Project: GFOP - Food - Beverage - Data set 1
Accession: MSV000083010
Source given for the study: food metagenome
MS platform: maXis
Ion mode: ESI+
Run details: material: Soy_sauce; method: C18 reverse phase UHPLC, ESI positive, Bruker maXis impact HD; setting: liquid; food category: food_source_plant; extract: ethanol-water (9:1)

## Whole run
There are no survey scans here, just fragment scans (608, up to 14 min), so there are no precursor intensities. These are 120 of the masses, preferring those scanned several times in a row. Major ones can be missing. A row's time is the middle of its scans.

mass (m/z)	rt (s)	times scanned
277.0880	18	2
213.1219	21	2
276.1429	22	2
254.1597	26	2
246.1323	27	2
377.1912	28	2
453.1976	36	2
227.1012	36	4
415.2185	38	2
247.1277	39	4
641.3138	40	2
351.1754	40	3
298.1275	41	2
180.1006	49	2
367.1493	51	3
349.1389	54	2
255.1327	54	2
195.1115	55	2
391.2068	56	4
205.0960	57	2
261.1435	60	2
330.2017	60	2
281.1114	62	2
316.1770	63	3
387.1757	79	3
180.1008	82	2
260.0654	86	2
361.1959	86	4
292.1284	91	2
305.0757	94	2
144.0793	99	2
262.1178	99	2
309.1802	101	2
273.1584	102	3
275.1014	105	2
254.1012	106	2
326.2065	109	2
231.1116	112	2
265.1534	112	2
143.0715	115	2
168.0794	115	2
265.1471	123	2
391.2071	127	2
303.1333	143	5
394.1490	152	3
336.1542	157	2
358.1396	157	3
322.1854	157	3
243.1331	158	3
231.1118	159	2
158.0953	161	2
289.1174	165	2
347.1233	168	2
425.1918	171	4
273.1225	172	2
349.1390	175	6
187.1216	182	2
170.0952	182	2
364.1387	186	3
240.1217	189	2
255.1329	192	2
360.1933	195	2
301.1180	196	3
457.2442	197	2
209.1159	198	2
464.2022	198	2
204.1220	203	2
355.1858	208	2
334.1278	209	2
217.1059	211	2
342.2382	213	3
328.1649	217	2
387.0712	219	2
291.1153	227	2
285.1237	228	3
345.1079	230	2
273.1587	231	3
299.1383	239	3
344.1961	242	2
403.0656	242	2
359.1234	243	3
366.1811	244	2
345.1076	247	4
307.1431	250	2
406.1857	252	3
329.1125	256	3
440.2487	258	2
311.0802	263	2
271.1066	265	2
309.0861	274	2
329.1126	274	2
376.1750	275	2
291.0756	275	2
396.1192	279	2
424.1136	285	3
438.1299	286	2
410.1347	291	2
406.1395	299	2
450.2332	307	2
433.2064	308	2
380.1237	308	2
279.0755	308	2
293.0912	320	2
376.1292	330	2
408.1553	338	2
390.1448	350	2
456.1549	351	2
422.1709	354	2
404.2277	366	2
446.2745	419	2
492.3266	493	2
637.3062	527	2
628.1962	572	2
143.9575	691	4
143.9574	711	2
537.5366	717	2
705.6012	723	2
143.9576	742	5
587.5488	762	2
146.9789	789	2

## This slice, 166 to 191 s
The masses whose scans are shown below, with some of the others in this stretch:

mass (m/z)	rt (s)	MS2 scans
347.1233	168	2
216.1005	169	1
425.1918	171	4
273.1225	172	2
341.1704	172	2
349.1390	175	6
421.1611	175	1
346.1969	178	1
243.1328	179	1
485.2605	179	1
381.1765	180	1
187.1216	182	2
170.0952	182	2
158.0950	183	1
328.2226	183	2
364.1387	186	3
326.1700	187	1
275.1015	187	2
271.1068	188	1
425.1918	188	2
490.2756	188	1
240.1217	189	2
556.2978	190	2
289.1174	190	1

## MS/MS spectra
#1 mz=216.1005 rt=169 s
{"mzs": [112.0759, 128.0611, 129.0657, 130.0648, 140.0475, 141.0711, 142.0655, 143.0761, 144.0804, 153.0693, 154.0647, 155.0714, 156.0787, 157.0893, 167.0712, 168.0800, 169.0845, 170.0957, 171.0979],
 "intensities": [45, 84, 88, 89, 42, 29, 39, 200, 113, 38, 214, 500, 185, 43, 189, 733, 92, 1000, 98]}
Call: Composition C13H14NO2+; not identified further. Possibly formed in the source.
Assigned peaks: 170.0957 C12H12N+ (loss of CH2O2); 168.0800 C12H10N+ (loss of CH4O2); 167.0712 C12H9N+•; 156.0787 C11H10N+ (loss of C2H4O2); 155.0714 C11H9N+•; 154.0647 C11H8N+ (loss of C2H6O2); 144.0804 C10H10N+ (loss of C3H4O2); 140.0475 C10H6N+ (loss of C3H8O2); 130.0648 C9H8N+ (loss of C4H6O2); 112.0759 C6H10NO+

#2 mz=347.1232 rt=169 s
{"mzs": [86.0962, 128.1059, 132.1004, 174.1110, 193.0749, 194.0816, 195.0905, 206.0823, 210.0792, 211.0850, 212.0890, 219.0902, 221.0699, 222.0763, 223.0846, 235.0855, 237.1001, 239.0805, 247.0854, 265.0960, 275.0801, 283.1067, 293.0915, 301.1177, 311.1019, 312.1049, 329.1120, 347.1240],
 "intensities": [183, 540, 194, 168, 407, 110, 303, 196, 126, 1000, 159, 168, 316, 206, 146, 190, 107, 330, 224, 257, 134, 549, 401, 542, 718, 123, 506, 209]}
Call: C17H19N2O6+; most likely C17H18N2O6 as [M+H]+. No structure assigned.
Assigned peaks: 347.1240 precursor; 329.1120 C17H17N2O5+ (loss of H2O); 311.1019 C17H15N2O4+ (loss of 2 H2O); 301.1177 C16H17N2O4+ (loss of CH2O2); 293.0915 C17H13N2O3+ (loss of 3 H2O); 283.1067 C16H15N2O3+ (loss of CH2O2 + H2O); 275.0801 C17H11N2O2+; 265.0960 C16H13N2O2+; 247.0854 C16H11N2O+; 239.0805 C14H11N2O2+; 237.1001 C15H13N2O+; 235.0855 C15H11N2O+; 223.0846 C14H11N2O+; 222.0763 C14H10N2O+•; 221.0699 C14H9N2O+; 219.0902 C15H11N2+; 211.0850 C13H11N2O+; 206.0823 C14H10N2+•; 195.0905 C13H11N2+; 194.0816 C13H10N2+•; 193.0749 C13H9N2+; 128.1059 C7H14NO+; 86.0962 C5H12N+
Chance of each structure for C17H18N2O6 [M+H]+: O=C(O)c1cc2c([nH]c3ccccc32)c(C(O)CC(O)C(O)CO)n1 (in silico): 0.14; none of these: 0.86

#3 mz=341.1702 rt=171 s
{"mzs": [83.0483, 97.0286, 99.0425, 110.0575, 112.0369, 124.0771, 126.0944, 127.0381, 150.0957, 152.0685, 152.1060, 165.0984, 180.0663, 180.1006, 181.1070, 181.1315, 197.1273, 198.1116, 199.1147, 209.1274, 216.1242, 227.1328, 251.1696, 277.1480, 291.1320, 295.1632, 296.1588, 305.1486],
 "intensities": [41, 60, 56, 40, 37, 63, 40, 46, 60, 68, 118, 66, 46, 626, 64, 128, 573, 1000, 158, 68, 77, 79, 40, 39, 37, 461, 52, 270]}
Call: Composition C16H25N2O6+; not identified further.
Assigned peaks: 305.1486 C16H21N2O4+ (loss of 2 H2O); 295.1632 C15H23N2O4+ (loss of CH2O2); 209.1274 C11H17N2O2+; 198.1116 C10H16NO3+; 197.1273 C10H17N2O2+; 181.1315 C10H17N2O+; 180.1006 C10H14NO2+; 152.1060 C9H14NO+; 152.0685 C8H10NO2+; 127.0381 C6H7O3+; 99.0425 C5H7O2+; 97.0286 C5H5O2+; 83.0483 C5H7O+
Chance of each structure for C16H24N2O6 [M+H]+: Miridesap, O=C(O)C1CCCN1C(=O)CCCCC(=O)N1CCCC1C(=O)O: 0.18; none of these: 0.82

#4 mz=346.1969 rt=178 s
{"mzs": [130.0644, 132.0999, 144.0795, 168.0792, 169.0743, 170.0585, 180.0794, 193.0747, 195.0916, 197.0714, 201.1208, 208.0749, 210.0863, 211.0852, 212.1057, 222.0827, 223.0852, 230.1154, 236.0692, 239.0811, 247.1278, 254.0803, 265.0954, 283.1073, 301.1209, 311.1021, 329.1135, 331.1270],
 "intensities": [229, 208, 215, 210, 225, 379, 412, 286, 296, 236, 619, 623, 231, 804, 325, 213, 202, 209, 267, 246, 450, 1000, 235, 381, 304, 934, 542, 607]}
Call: Reads as calcium adduct ion (CaC15H34N2O2S+).

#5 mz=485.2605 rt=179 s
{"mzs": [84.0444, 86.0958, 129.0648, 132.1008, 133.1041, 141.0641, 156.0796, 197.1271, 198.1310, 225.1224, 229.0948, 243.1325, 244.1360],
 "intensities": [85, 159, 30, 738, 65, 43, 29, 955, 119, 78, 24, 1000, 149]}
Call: Best ion formula, uncertain: C22H37N4O8+.
Assigned peaks: 243.1325 C11H19N2O4+; 225.1224 C11H17N2O3+; 197.1271 C10H17N2O2+; 141.0641 C6H9N2O2+; 132.1008 C6H14NO2+; 86.0958 C5H12N+; 84.0444 C4H6NO+

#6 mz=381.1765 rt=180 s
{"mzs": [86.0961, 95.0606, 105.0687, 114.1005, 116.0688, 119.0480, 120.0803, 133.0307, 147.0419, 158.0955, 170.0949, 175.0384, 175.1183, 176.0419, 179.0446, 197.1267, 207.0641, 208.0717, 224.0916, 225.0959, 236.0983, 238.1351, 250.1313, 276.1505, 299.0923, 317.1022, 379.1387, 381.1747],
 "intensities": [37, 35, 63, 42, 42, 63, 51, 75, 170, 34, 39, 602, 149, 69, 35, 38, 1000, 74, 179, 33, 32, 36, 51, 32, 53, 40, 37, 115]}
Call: C17H25N4O6+; most likely C17H24N4O6 as [M+H]+. No structure assigned.
Assigned peaks: 381.1747 precursor; 250.1313 C16H16N3+; 224.0916 C14H12N2O+•; 175.1183 C6H15N4O2+; 175.0384 C10H7O3+; 147.0419 C9H7O2+; 120.0803 C8H10N+; 119.0480 C8H7O+; 116.0688 C5H10NO2+; 114.1005 C5H12N3+; 105.0687 C8H9+
Chance of each structure for C17H24N4O6 [M+H]+: COc1cc(C=CC(=O)NC(CCCNC(=N)N)C(=O)O)cc(OC)c1O (in silico): 0.13; none of these: 0.87

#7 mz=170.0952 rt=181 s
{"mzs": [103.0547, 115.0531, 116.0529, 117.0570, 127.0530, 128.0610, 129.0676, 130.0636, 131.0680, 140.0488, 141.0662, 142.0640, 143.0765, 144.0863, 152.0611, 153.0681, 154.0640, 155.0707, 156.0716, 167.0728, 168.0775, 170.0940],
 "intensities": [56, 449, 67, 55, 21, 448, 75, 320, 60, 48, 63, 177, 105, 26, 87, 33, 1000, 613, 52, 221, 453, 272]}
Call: Composition C12H12N+; not identified further.
Assigned peaks: 170.0940 precursor; 155.0707 C11H9N+•; 154.0640 C11H8N+ (loss of CH4); 142.0640 C10H8N+ (loss of C2H4); 140.0488 C10H6N+ (loss of C2H6); 130.0636 C9H8N+ (loss of C3H4); 128.0610 C10H8+•; 115.0531 C9H7+ (loss of C3H5N)

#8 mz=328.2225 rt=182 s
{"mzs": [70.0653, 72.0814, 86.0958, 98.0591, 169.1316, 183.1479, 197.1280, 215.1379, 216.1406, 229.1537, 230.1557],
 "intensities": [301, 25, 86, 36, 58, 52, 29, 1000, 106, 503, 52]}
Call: Tentatively CCC(C)C(NC(=O)C1CCCN1C(=O)C(N)C(C)C)C(=O)O or a related isomer (C16H29N3O4, [M+H]+).
Assigned peaks: 229.1537 C11H21N2O3+ (loss of C5H9NO); 215.1379 C10H19N2O3+; 183.1479 C10H19N2O+; 169.1316 C9H17N2O+; 86.0958 C5H12N+; 70.0653 C4H8N+
Chance of each structure for C16H29N3O4 [M+H]+: CCC(C)C(NC(=O)C1CCCN1C(=O)C(N)C(C)C)C(=O)O: 0.32; Diprotin B, CC(C)CC(NC(=O)C1CCCN1C(=O)C(N)C(C)C)C(=O)O: 0.21; Ile-Pro-Val, CCC(C)C(N)C(=O)N1CCCC1C(=O)NC(C(=O)O)C(C)C: 0.04; none of these: 0.43

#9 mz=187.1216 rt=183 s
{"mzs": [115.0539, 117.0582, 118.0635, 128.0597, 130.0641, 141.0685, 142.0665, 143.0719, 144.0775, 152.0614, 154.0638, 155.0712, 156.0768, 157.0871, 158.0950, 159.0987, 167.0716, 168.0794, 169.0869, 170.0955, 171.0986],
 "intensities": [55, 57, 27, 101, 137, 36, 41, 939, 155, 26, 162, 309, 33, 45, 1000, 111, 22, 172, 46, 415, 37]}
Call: Tentatively Tetrahydroharman, CC1NCCc2c1[nH]c1ccccc21 (C12H14N2, [M+H]+).
Assigned peaks: 170.0955 C12H12N+ (loss of NH3); 158.0950 C11H12N+ (loss of CH3N); 155.0712 C11H9N+•; 143.0719 C10H9N+•; 130.0641 C9H8N+ (loss of C3H7N); 115.0539 C9H7+ (loss of C3H8N2)
Chance of each structure for C12H14N2 [M+H]+: Tetrahydroharman, CC1NCCc2c1[nH]c1ccccc21: 0.63; 1-methyl-2,3,4,5-tetrahydro-1H-pyrido[4,3-b]indole, CC1NCCc2[nH]c3ccccc3c21: 0.06; none of these: 0.31

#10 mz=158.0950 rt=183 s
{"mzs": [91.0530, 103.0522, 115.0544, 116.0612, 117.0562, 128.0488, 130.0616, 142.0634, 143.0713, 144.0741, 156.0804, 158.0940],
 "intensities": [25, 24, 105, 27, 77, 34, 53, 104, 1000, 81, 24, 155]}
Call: Composition C11H12N+; not identified further. Possibly formed in the source.
Assigned peaks: 158.0940 precursor; 143.0713 C10H9N+•; 142.0634 C10H8N+ (loss of CH4); 115.0544 C9H7+ (loss of C2H5N)

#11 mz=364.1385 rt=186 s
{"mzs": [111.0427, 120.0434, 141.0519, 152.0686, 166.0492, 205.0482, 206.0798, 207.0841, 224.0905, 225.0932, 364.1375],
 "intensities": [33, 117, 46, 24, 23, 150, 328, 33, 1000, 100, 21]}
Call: Best ion formula, uncertain: C18H22NO7+.
Assigned peaks: 364.1375 precursor; 224.0905 C11H14NO4+; 206.0798 C11H12NO3+; 205.0482 C11H9O4+; 120.0434 C7H6NO+

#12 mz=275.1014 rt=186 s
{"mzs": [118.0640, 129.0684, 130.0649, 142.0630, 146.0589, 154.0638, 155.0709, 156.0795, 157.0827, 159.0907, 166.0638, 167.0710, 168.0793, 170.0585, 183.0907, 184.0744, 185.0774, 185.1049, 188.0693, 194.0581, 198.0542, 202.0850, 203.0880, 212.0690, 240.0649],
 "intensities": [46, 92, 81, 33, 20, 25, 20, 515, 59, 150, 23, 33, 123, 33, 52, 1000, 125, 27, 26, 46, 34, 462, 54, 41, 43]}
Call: Formula candidates: C14H15N2O4+, score 0.87. Top candidate: [M+H]+ of C14H14N2O4. Assuming C14H15N2O4+: fragment formulas: 240.0649 C14H10NO3+, 212.0690 C13H10NO2+, 202.0850 C12H12NO2+, 194.0581 C13H8NO+, 183.0907 C12H11N2+, 168.0793 C12H10N+, 159.0907 C10H11N2+, 156.0795 C11H10N+, 130.0649 C9H8N+, 129.0684 C10H9+, 118.0640 C8H8N+.

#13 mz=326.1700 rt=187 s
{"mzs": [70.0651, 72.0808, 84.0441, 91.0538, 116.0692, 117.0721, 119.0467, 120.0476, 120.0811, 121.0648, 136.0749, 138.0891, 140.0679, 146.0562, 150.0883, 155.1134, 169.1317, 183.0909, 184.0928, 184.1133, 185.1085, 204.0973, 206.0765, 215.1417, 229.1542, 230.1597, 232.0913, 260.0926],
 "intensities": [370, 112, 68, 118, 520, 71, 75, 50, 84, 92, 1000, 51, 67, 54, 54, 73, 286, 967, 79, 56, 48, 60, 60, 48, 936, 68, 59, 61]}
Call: C15H24N3O5+; most likely C15H23N3O5 as [M+H]+. No structure assigned. A better scan would help confirm this.
Assigned peaks: 232.0913 C8H14N3O5+ (loss of C7H10); 229.1542 C11H21N2O3+ (loss of C4H3NO2); 206.0765 C6H12N3O5+; 183.0909 C12H11N2+; 169.1317 C9H17N2O+; 138.0891 C8H12NO+; 136.0749 C8H10NO+; 121.0648 C8H9O+; 116.0692 C5H10NO2+; 91.0538 C7H7+; 84.0441 C4H6NO+; 72.0808 C4H10N+; 70.0651 C4H8N+
Chance of each structure: CC(C)C(NC(=O)C1CCC(=O)N1)C(=O)N1CCCC1C(=O)O as [M+H]+ (in silico): 0.12; Glu-Val-Pro, CC(C)C(NC(=O)C(N)CCC(=O)O)C(=O)N1CCCC1C(=O)O as [M+H-H2O]+: 0.06; none of these: 0.82

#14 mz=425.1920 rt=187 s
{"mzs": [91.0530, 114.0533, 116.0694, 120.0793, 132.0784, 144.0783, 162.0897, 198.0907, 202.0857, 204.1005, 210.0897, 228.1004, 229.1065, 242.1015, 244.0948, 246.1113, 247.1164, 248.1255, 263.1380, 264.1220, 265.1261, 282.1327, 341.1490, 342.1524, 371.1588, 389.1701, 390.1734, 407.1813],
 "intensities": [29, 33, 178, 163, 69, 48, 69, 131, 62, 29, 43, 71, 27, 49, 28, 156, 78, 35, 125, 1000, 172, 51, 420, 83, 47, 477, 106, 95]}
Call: C20H29N2O8+; most likely C20H28N2O8 as [M+H]+. No structure assigned.
Assigned peaks: 389.1701 C20H25N2O6+ (loss of 2 H2O); 371.1588 C20H23N2O5+ (loss of 3 H2O); 341.1490 C19H21N2O4+; 282.1327 C14H20NO5+; 264.1220 C14H18NO4+; 263.1380 C14H19N2O3+; 247.1164 C11H19O6+; 246.1113 C14H16NO3+; 242.1015 C11H16NO5+; 228.1004 C14H14NO2+; 210.0897 C14H12NO+; 202.0857 C12H12NO2+; 198.0907 C13H12NO+; 162.0897 C10H12NO+; 120.0793 C8H10N+; 116.0694 C5H10NO2+
Chance of each structure for C20H28N2O8 [M+H]+: O=C(CNC(Cc1ccccc1)C(=O)N1CCCC1C(=O)O)C(O)C(O)C(O)CO (in silico): 0.19; O=C(O)C1CCCN1C(=O)C(Cc1ccccc1)NCC1(O)OC(CO)C(O)C1O (in silico): 0.04; none of these: 0.77

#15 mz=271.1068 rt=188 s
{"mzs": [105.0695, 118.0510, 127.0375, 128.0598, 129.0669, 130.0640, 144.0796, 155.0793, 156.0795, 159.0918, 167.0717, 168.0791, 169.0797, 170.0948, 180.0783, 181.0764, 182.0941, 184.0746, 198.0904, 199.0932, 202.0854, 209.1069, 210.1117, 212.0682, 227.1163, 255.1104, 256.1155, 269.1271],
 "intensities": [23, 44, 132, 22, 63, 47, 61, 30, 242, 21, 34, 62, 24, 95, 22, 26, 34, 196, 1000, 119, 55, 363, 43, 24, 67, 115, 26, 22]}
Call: Composition C15H15N2O3+; not identified further.
Assigned peaks: 227.1163 C14H15N2O+ (loss of CO2); 209.1069 C14H13N2+ (loss of CH2O3); 202.0854 C12H12NO2+ (loss of C3H3NO); 198.0904 C13H12NO+ (loss of C2H3NO2); 170.0948 C12H12N+; 168.0791 C12H10N+; 156.0795 C11H10N+; 144.0796 C10H10N+; 130.0640 C9H8N+; 127.0375 C6H7O3+
Chance of each structure: Cuscutamine, O=C(O)C1Cc2c([nH]c3ccccc23)C2CCC(=O)N12 as [M+H]+: 0.10; O=C(O)CCC1NC(C(=O)O)Cc2c1[nH]c1ccccc21 as [M+H-H2O]+: 0.03; none of these: 0.87

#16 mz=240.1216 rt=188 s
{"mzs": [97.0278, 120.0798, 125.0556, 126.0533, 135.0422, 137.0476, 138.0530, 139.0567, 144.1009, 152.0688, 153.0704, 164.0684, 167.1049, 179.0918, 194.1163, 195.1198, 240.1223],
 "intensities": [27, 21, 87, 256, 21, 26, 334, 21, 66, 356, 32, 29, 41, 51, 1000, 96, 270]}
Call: C12H18NO4+; most likely C12H17NO4 as [M+H]+. No structure assigned.
Assigned peaks: 240.1223 precursor; 194.1163 C11H16NO2+ (loss of CH2O2); 167.1049 C10H15O2+ (loss of C2H3NO2); 152.0688 C8H10NO2+ (loss of C4H8O2); 144.1009 C7H14NO2+ (loss of C5H4O2); 138.0530 C7H8NO2+; 126.0533 C6H8NO2+
Chance of each structure for C12H17NO4 [M+H]+: Cc1c(O)c(=O)ccn1C(CC(C)C)C(=O)O: 0.14; Cc1cc(O)cc(=O)n1C(CC(C)C)C(=O)O: 0.10; CCC(C)C(C(=O)O)n1ccc(=O)c(O)c1C: 0.04; none of these: 0.72

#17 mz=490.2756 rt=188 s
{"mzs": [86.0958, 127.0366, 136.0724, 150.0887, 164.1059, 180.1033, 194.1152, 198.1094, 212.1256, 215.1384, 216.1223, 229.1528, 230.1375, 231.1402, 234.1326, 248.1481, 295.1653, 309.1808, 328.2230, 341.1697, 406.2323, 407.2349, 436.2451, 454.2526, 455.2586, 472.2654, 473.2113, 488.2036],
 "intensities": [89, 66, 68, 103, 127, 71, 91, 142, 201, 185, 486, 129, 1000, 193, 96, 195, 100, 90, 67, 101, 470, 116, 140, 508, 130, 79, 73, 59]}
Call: C22H40N3O9+; most likely C22H39N3O9 as [M+H]+. No structure assigned.
Assigned peaks: 454.2526 C22H36N3O7+ (loss of 2 H2O); 406.2323 C21H32N3O5+; 328.2230 C21H30NO2+; 295.1653 C20H23O2+; 248.1481 C11H22NO5+; 234.1326 C10H20NO5+; 230.1375 C11H20NO4+; 229.1528 C11H21N2O3+; 216.1223 C10H18NO4+; 215.1384 C10H19N2O3+; 212.1256 C11H18NO3+; 194.1152 C11H16NO2+; 164.1059 C10H14NO+; 86.0958 C5H12N+

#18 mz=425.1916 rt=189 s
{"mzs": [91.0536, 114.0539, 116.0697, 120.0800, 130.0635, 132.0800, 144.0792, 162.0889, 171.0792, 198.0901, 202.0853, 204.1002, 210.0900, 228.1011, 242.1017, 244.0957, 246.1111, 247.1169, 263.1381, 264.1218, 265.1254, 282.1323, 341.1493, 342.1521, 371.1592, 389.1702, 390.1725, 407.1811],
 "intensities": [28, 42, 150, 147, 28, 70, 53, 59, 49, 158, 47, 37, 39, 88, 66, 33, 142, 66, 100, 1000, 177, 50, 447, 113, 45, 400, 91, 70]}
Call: C20H29N2O8+; most likely C20H28N2O8 as [M+H]+. No structure assigned.
Assigned peaks: 389.1702 C20H25N2O6+ (loss of 2 H2O); 371.1592 C20H23N2O5+ (loss of 3 H2O); 341.1493 C19H21N2O4+; 282.1323 C14H20NO5+; 264.1218 C14H18NO4+; 263.1381 C14H19N2O3+; 246.1111 C14H16NO3+; 242.1017 C11H16NO5+; 228.1011 C14H14NO2+; 202.0853 C12H12NO2+; 198.0901 C13H12NO+; 171.0792 C12H11O+; 162.0889 C10H12NO+; 144.0792 C10H10N+; 132.0800 C9H10N+; 120.0800 C8H10N+; 116.0697 C5H10NO2+; 114.0539 C5H8NO2+
Chance of each structure for C20H28N2O8 [M+H]+: O=C(CNC(Cc1ccccc1)C(=O)N1CCCC1C(=O)O)C(O)C(O)C(O)CO (in silico): 0.19; O=C(O)C1CCCN1C(=O)C(Cc1ccccc1)NCC1(O)OC(CO)C(O)C1O (in silico): 0.04; none of these: 0.77

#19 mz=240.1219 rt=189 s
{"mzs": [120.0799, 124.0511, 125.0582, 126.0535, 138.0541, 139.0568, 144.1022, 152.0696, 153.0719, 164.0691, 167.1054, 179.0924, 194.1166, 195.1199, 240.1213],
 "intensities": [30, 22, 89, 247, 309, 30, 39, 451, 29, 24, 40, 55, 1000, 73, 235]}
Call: C12H18NO4+; most likely C12H17NO4 as [M+H]+. No structure assigned.
Assigned peaks: 240.1213 precursor; 194.1166 C11H16NO2+ (loss of CH2O2); 167.1054 C10H15O2+ (loss of C2H3NO2); 152.0696 C8H10NO2+ (loss of C4H8O2); 138.0541 C7H8NO2+; 126.0535 C6H8NO2+; 125.0582 C7H9O2+
Chance of each structure for C12H17NO4 [M+H]+: Cc1c(O)c(=O)ccn1C(CC(C)C)C(=O)O: 0.14; Cc1cc(O)cc(=O)n1C(CC(C)C)C(=O)O: 0.10; CCC(C)C(C(=O)O)n1ccc(=O)c(O)c1C: 0.04; none of these: 0.72

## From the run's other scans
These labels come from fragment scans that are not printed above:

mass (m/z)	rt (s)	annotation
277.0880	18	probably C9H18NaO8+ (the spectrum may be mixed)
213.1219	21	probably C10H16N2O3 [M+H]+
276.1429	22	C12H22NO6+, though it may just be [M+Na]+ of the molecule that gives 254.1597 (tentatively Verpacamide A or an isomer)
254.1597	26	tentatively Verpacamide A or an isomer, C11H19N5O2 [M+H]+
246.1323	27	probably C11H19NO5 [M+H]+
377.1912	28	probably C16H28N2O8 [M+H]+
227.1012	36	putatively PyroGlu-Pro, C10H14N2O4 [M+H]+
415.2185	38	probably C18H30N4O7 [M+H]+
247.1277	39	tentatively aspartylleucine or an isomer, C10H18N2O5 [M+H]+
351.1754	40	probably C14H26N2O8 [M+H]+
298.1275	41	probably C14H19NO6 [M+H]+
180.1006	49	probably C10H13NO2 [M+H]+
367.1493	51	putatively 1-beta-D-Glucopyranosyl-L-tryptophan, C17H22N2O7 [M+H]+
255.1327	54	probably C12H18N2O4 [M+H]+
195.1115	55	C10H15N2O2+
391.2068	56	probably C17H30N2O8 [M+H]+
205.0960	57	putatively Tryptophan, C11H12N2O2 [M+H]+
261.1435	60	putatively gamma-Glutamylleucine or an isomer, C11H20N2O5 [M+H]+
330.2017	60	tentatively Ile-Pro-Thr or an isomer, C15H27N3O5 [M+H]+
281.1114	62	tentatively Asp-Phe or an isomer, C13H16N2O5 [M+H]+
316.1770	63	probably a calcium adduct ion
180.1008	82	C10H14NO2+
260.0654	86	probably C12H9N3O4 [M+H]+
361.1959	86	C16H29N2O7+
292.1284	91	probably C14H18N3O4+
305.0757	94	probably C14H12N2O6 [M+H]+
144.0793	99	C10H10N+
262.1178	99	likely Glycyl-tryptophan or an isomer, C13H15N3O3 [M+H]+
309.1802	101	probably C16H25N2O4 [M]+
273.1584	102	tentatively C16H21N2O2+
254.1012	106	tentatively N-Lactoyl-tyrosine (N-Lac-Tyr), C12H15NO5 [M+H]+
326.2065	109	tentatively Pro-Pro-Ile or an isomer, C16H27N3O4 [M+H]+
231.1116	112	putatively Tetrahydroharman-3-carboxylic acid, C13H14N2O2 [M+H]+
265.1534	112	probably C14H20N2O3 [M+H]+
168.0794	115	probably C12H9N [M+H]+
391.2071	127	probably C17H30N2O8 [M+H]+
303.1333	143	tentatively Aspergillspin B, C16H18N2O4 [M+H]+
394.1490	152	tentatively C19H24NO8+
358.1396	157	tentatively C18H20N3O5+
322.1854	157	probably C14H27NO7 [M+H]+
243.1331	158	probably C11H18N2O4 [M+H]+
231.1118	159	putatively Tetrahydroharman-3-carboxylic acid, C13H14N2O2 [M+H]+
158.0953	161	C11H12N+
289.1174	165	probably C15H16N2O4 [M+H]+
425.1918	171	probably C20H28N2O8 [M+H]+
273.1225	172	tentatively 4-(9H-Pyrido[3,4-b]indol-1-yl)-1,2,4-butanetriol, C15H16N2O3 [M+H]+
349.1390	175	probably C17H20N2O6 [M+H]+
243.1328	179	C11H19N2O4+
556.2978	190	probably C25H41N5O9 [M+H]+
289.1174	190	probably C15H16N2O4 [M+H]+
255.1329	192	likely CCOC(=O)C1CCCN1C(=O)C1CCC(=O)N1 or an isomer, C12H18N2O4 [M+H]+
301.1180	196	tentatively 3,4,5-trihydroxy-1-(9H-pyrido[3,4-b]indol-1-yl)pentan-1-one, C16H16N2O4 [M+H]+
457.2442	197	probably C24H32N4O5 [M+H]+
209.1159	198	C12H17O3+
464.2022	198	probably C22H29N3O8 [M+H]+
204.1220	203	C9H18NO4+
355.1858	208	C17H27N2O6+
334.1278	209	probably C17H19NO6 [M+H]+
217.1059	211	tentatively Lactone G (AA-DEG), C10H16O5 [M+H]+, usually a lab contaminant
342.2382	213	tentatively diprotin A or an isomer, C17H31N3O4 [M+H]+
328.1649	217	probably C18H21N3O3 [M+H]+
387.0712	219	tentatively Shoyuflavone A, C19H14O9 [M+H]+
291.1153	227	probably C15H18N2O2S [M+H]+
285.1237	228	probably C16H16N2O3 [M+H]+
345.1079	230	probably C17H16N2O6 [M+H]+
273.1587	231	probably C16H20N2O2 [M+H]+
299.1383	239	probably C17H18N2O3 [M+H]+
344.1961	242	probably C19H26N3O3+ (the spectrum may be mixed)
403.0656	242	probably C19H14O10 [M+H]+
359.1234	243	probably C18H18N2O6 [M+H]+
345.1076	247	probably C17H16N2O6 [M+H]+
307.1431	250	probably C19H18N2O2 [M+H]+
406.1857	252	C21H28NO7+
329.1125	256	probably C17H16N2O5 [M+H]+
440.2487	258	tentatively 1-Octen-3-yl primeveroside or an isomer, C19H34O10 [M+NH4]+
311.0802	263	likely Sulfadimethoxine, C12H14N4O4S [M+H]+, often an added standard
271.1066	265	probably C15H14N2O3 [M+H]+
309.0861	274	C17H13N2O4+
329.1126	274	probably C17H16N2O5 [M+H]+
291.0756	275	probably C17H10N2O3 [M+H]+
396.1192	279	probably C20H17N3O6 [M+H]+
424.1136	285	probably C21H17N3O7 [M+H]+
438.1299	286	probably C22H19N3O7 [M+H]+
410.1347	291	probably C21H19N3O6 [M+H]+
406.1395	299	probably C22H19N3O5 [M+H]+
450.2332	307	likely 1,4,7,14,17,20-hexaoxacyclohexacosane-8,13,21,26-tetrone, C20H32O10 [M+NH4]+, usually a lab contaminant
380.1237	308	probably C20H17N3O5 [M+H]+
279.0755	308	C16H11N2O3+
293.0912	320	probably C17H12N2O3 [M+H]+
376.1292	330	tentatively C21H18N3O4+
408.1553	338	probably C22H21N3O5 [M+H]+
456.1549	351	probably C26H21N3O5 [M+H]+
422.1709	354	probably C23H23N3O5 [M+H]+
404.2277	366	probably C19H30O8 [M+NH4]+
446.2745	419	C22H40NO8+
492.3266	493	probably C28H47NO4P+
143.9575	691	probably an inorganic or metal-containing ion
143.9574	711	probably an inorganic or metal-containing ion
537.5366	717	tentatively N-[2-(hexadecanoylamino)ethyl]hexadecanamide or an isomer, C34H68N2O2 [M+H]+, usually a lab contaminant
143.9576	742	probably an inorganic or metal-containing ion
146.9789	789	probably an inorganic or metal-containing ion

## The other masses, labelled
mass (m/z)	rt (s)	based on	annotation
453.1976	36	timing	probably [2M+H]+ of the molecule that gives 227.1012 (putatively PyroGlu-Pro)
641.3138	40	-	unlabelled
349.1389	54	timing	probably [M+H-H2O]+ of the molecule that gives 367.1493 (putatively 1-beta-D-Glucopyranosyl-L-tryptophan)
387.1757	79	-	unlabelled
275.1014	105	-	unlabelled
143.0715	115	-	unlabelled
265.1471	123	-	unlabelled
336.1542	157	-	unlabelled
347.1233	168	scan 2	probably C17H18N2O6 [M+H]+
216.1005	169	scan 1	C13H14NO2+
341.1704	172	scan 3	C16H25N2O6+
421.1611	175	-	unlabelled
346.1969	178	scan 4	probably a calcium adduct ion
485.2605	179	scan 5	tentatively C22H37N4O8+
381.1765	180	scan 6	probably C17H24N4O6 [M+H]+
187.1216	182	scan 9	tentatively Tetrahydroharman, C12H14N2 [M+H]+
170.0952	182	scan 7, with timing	probably [M+H-NH3]+ of the molecule that gives 187.1216 (tentatively Tetrahydroharman)
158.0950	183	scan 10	C11H12N+
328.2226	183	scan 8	tentatively CCC(C)C(NC(=O)C1CCCN1C(=O)C(N)C(C)C)C(=O)O or an isomer, C16H29N3O4 [M+H]+
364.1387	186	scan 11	tentatively C18H22NO7+
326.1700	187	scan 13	probably C15H23N3O5 [M+H]+
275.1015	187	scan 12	unlabelled
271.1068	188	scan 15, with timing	probably [M+H-H2O]+ of the molecule that gives 289.1174 (C15H16N2O4)
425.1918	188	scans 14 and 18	probably C20H28N2O8 [M+H]+
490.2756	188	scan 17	probably C22H39N3O9 [M+H]+
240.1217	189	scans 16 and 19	probably C12H17NO4 [M+H]+
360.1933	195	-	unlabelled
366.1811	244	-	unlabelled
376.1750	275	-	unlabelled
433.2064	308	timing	probably [M+H]+ of the molecule that gives 450.2332 (C20H32O10), usually a lab contaminant
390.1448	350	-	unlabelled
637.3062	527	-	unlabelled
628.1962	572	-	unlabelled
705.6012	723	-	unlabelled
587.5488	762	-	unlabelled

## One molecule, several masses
- At 36 s, 2 masses probably come from one molecule, putatively PyroGlu-Pro (C10H14N2O4): 227.1012 [M+H]+ and 453.1976 [2M+H]+.
- At 51 s, 2 masses probably come from one molecule, putatively 1-beta-D-Glucopyranosyl-L-tryptophan (C17H22N2O7): 367.1493 [M+H]+ and 349.1389 [M+H-H2O]+.
- At 182 s, 2 masses probably come from one molecule, tentatively Tetrahydroharman (C12H14N2): 187.1216 [M+H]+ and 170.0952 [M+H-NH3]+.
- At 190 s, 2 masses probably come from one molecule, C15H16N2O4: 289.1174 [M+H]+ and 271.1068 [M+H-H2O]+.
- At 307 s, 2 masses probably come from one molecule, likely 1,4,7,14,17,20-hexaoxacyclohexacosane-8,13,21,26-tetrone (C20H32O10), usually a lab contaminant: 450.2332 [M+NH4]+ and 433.2064 [M+H]+.